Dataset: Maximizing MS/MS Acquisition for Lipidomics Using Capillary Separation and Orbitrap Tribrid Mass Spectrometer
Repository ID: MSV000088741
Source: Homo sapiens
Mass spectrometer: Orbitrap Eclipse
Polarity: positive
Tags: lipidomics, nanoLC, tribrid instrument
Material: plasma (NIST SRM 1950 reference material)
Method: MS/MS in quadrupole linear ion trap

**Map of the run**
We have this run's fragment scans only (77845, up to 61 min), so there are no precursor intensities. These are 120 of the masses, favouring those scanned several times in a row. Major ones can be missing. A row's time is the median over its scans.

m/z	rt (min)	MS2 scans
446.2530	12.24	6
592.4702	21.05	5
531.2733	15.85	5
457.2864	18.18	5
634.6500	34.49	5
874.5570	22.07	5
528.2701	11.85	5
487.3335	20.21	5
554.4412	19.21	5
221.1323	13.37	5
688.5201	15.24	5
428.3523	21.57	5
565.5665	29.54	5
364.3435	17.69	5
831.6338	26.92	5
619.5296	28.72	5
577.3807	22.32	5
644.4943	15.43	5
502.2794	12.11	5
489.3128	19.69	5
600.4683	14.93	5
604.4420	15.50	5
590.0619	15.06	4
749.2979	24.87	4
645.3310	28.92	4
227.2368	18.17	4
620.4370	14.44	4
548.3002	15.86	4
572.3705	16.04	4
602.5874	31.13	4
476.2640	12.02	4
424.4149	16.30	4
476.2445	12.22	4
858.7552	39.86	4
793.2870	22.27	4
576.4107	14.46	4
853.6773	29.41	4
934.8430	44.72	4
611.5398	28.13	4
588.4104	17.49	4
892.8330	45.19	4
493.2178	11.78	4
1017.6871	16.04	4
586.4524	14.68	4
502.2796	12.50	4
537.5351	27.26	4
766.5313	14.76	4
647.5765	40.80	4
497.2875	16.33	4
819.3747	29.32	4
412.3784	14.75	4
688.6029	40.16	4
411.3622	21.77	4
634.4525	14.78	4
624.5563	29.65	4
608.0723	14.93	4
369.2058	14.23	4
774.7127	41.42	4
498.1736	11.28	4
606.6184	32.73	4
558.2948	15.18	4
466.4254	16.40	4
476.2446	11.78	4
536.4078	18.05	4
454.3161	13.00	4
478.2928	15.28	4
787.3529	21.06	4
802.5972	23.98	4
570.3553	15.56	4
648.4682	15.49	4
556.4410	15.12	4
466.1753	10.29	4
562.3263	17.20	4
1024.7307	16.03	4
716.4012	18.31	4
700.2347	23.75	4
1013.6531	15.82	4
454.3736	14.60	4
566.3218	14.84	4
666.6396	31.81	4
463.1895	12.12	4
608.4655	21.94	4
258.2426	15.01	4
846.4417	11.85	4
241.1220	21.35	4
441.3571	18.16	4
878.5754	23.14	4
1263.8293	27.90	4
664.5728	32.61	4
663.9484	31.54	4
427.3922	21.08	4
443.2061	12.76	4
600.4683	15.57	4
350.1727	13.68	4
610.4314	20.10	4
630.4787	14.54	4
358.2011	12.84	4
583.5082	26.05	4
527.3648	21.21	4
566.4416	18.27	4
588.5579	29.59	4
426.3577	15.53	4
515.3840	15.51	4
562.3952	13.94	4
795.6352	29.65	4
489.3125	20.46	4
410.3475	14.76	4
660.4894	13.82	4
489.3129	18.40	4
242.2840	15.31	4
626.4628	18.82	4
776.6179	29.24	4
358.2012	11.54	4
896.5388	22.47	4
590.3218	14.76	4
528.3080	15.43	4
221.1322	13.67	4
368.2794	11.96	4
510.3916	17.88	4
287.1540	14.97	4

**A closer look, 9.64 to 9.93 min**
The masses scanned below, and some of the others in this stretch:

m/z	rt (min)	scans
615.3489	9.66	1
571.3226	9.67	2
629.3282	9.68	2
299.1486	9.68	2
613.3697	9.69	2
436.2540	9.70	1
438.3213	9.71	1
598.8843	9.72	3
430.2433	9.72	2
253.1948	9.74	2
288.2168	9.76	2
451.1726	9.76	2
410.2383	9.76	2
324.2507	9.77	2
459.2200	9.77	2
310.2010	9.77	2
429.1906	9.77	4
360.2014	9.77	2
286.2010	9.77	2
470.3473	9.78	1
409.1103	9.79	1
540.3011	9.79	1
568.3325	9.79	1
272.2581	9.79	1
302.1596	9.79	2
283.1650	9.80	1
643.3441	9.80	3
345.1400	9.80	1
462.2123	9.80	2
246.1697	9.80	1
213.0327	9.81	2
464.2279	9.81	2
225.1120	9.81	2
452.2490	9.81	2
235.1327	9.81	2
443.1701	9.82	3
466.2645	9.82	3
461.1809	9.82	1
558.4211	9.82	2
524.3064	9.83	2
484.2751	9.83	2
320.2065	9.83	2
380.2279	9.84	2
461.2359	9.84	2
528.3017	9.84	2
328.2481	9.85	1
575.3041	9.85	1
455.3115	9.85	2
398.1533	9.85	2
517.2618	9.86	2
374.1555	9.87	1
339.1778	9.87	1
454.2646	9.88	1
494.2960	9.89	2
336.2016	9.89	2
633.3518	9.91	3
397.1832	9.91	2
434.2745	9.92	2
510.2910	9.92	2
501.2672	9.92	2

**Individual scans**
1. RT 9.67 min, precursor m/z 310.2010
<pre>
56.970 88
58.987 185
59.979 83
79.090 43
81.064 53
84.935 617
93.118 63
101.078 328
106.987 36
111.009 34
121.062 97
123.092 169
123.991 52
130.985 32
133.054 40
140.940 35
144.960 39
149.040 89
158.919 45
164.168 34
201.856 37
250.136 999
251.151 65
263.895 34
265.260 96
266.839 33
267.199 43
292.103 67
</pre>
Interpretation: Best ion formula, uncertain: C17H28NO4+. This scan alone may not settle the call. Much of the strong signal is not assigned to this ion.

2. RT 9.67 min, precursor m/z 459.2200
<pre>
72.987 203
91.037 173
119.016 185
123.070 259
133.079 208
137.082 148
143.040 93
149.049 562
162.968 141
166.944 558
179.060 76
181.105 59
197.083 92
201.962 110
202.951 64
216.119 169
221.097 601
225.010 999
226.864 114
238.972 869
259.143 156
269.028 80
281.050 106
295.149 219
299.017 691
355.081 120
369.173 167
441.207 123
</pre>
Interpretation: Precursor loses H2O to 441.207. Formula: undetermined. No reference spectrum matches.

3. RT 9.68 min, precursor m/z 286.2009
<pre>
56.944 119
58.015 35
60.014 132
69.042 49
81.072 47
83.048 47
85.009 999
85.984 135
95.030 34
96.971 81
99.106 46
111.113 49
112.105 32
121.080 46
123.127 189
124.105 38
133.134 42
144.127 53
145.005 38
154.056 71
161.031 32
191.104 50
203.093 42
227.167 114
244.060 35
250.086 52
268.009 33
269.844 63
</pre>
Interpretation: Best ion formula, uncertain: C15H28NO4+. This scan alone may not settle the call. Much of the strong signal is not assigned to this ion.

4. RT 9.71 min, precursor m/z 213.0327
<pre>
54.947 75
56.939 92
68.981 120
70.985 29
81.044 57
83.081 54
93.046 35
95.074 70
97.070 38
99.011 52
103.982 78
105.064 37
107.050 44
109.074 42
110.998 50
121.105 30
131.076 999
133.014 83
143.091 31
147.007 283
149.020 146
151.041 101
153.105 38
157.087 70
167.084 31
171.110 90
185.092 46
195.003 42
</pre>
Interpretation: The ion is C8H9N2O3S+. This scan alone may not settle the call.

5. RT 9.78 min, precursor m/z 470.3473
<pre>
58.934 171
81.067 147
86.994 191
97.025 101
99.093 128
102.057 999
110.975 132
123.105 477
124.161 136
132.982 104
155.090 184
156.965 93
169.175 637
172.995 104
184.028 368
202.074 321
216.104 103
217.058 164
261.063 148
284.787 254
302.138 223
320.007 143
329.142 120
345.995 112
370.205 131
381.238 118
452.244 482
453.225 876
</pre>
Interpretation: Best ion formula, uncertain: C26H48NO6+.

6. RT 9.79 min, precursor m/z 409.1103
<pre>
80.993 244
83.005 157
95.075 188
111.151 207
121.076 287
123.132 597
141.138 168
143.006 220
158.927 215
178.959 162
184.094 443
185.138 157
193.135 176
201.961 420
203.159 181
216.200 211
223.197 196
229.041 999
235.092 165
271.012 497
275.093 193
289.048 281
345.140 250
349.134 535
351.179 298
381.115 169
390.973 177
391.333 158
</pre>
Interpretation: Precursor loses CO to 381.115. Formula: undetermined. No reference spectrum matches.

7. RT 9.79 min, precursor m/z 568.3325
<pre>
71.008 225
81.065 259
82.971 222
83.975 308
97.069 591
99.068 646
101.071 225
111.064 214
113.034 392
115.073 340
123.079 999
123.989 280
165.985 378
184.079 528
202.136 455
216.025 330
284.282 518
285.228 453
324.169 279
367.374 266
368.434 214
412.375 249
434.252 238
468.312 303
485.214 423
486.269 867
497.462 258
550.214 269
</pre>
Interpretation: Formula: undetermined. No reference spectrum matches.

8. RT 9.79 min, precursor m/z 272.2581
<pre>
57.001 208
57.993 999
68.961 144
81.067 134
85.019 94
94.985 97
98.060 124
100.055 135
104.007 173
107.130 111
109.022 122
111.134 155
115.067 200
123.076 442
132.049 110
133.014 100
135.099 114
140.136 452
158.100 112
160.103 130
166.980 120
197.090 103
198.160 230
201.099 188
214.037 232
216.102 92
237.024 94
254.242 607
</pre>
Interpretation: Best ion formula, uncertain: C16H34NO2+.

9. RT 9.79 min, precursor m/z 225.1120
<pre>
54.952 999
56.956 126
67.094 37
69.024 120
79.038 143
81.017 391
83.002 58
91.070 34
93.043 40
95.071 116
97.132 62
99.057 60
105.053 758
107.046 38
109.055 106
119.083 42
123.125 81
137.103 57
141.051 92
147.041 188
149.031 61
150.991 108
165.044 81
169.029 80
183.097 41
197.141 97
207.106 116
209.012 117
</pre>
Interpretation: The ion is C12H17O4+. This scan alone may not settle the call.

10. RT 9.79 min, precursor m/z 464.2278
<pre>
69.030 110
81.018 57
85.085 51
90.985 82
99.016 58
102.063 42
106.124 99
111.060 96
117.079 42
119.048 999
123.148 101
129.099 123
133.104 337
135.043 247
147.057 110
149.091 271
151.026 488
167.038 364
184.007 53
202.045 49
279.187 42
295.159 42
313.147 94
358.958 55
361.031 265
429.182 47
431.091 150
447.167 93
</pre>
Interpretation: The ion is C24H34NO8+. This scan alone may not settle the call.

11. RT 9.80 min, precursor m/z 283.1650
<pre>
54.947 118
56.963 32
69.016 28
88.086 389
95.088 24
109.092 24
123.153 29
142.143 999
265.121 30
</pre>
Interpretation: Best ion formula, uncertain: C14H23N2O4+. This scan alone may not settle the call. Much of the strong signal is not assigned to this ion.

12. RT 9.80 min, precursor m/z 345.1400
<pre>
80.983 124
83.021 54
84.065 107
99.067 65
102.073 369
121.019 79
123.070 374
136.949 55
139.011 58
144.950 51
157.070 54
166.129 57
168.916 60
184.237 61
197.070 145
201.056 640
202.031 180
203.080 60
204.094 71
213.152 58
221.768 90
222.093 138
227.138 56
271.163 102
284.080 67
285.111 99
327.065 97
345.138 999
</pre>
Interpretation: Formula: undetermined. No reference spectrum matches.

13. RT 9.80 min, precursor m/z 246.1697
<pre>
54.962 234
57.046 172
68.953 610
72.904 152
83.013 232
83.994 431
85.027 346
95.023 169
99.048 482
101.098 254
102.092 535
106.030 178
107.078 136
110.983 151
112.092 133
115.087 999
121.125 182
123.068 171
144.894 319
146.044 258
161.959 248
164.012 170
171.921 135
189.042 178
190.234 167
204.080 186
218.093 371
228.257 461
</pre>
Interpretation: Best ion formula, uncertain: C12H24NO4+.

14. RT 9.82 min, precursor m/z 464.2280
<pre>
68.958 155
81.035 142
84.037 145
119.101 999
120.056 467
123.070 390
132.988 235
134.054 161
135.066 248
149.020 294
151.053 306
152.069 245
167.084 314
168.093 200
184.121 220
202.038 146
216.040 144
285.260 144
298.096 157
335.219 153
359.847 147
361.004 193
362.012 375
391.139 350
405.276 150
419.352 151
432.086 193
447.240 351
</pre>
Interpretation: The ion is C24H34NO8+. This scan alone may not settle the call. Much of the strong signal is not assigned to this ion.

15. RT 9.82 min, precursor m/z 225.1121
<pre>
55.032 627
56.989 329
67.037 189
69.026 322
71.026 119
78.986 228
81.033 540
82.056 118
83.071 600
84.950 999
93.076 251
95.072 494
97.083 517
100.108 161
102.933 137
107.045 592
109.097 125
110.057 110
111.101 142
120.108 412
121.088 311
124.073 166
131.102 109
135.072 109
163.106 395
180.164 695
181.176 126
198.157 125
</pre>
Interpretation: The ion is C12H17O4+. This scan alone may not settle the call. Much of the strong signal is not assigned to this ion.

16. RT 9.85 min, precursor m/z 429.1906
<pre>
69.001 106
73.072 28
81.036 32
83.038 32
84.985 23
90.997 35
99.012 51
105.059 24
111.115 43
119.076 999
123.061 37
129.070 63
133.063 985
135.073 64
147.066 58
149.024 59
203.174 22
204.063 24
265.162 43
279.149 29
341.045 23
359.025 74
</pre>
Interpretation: Best ion formula, uncertain: C24H29O7+. Another ion of the same compound would help confirm this. Much of the strong signal is not assigned to this ion.

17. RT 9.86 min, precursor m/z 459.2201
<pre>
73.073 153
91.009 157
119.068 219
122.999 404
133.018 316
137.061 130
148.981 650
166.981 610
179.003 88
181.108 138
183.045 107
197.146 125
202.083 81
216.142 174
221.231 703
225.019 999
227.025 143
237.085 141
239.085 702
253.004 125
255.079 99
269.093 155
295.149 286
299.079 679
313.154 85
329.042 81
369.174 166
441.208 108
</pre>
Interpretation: Reads as siloxane background ion. This scan alone may not settle the call. Confidence 0.83.

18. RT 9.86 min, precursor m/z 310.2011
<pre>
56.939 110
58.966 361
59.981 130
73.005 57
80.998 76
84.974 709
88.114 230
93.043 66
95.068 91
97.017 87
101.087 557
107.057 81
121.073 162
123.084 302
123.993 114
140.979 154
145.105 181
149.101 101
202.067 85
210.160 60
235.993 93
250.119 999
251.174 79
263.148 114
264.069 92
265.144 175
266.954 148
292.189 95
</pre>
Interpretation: The ion is C17H28NO4+. Much of the strong signal is not assigned to this ion.

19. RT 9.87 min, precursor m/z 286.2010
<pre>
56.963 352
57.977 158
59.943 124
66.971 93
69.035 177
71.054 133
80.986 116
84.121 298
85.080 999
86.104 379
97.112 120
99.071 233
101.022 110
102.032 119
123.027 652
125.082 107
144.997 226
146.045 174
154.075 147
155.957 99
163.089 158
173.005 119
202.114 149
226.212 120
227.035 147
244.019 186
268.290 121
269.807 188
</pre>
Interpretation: The ion is C15H28NO4+. This scan alone may not settle the call. Much of the strong signal is not assigned to this ion.

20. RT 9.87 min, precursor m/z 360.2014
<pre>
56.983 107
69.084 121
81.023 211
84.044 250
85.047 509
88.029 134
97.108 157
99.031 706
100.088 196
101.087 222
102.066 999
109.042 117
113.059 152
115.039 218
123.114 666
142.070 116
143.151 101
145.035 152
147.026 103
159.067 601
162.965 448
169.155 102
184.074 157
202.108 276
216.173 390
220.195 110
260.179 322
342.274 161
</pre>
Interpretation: Formula: undetermined. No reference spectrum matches.

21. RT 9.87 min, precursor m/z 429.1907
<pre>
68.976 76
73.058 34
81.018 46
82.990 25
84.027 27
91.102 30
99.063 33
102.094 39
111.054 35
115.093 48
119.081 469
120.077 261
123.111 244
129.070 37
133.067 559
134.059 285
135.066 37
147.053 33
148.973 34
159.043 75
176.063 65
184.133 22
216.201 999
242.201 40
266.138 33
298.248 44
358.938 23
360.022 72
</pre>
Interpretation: Best ion formula, uncertain: C24H29O7+. Much of the strong signal is not assigned to this ion.

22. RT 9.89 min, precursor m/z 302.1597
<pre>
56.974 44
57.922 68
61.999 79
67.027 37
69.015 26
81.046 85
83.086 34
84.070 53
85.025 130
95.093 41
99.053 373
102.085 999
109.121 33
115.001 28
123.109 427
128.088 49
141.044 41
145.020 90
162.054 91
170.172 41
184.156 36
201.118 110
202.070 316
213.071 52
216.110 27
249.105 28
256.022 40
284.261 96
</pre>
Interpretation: The ion is C14H24NO6+. This scan alone may not settle the call. Much of the strong signal is not assigned to this ion.

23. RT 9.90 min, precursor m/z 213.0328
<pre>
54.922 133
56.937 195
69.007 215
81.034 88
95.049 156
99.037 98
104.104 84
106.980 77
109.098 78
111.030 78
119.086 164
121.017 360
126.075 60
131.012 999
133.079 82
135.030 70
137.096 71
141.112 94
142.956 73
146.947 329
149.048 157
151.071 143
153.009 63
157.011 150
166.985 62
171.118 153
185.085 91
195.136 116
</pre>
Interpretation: The ion is C8H9N2O3S+. This scan alone may not settle the call.

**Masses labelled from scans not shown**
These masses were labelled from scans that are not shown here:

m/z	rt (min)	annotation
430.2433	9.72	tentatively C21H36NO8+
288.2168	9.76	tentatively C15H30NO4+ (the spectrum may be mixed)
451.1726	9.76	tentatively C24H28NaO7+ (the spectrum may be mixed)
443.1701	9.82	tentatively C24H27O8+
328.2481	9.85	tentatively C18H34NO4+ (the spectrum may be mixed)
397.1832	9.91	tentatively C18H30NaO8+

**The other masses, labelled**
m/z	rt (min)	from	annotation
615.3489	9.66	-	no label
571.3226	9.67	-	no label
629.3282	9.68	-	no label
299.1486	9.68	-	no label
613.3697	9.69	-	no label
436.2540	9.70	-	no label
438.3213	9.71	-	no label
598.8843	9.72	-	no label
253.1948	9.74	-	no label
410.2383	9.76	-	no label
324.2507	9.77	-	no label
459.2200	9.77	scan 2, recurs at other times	no label (perhaps background, or a peak's tail)
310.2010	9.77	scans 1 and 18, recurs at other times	tentatively C17H28NO4+ (the spectrum may be mixed) (perhaps background, or a peak's tail)
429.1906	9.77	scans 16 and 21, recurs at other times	tentatively C24H29O7+ (the spectrum may be mixed) (perhaps background, or a peak's tail)
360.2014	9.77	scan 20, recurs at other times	no label (perhaps background, or a peak's tail)
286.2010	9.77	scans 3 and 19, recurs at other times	tentatively C15H28NO4+ (the spectrum may be mixed) (perhaps background, or a peak's tail)
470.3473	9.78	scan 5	tentatively C26H48NO6+
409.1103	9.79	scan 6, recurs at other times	no label (perhaps background, or a peak's tail)
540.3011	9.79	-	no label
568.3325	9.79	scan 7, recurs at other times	no label (perhaps background, or a peak's tail)
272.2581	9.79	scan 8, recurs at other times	tentatively C16H34NO2+ (perhaps background, or a peak's tail)
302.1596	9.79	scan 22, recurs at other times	probably C14H24NO6+ (the spectrum may be mixed) (perhaps background, or a peak's tail)
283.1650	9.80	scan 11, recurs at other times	tentatively C14H23N2O4+ (the spectrum may be mixed) (perhaps background, or a peak's tail)
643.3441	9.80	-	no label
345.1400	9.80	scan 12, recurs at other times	no label (perhaps background, or a peak's tail)
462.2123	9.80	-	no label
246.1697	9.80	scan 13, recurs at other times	tentatively C12H24NO4+ (perhaps background, or a peak's tail)
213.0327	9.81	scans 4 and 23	probably C8H9N2O3S+
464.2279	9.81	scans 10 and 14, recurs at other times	probably C24H34NO8+ (perhaps background, or a peak's tail)
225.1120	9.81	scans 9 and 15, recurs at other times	probably C12H17O4+ (perhaps background, or a peak's tail)
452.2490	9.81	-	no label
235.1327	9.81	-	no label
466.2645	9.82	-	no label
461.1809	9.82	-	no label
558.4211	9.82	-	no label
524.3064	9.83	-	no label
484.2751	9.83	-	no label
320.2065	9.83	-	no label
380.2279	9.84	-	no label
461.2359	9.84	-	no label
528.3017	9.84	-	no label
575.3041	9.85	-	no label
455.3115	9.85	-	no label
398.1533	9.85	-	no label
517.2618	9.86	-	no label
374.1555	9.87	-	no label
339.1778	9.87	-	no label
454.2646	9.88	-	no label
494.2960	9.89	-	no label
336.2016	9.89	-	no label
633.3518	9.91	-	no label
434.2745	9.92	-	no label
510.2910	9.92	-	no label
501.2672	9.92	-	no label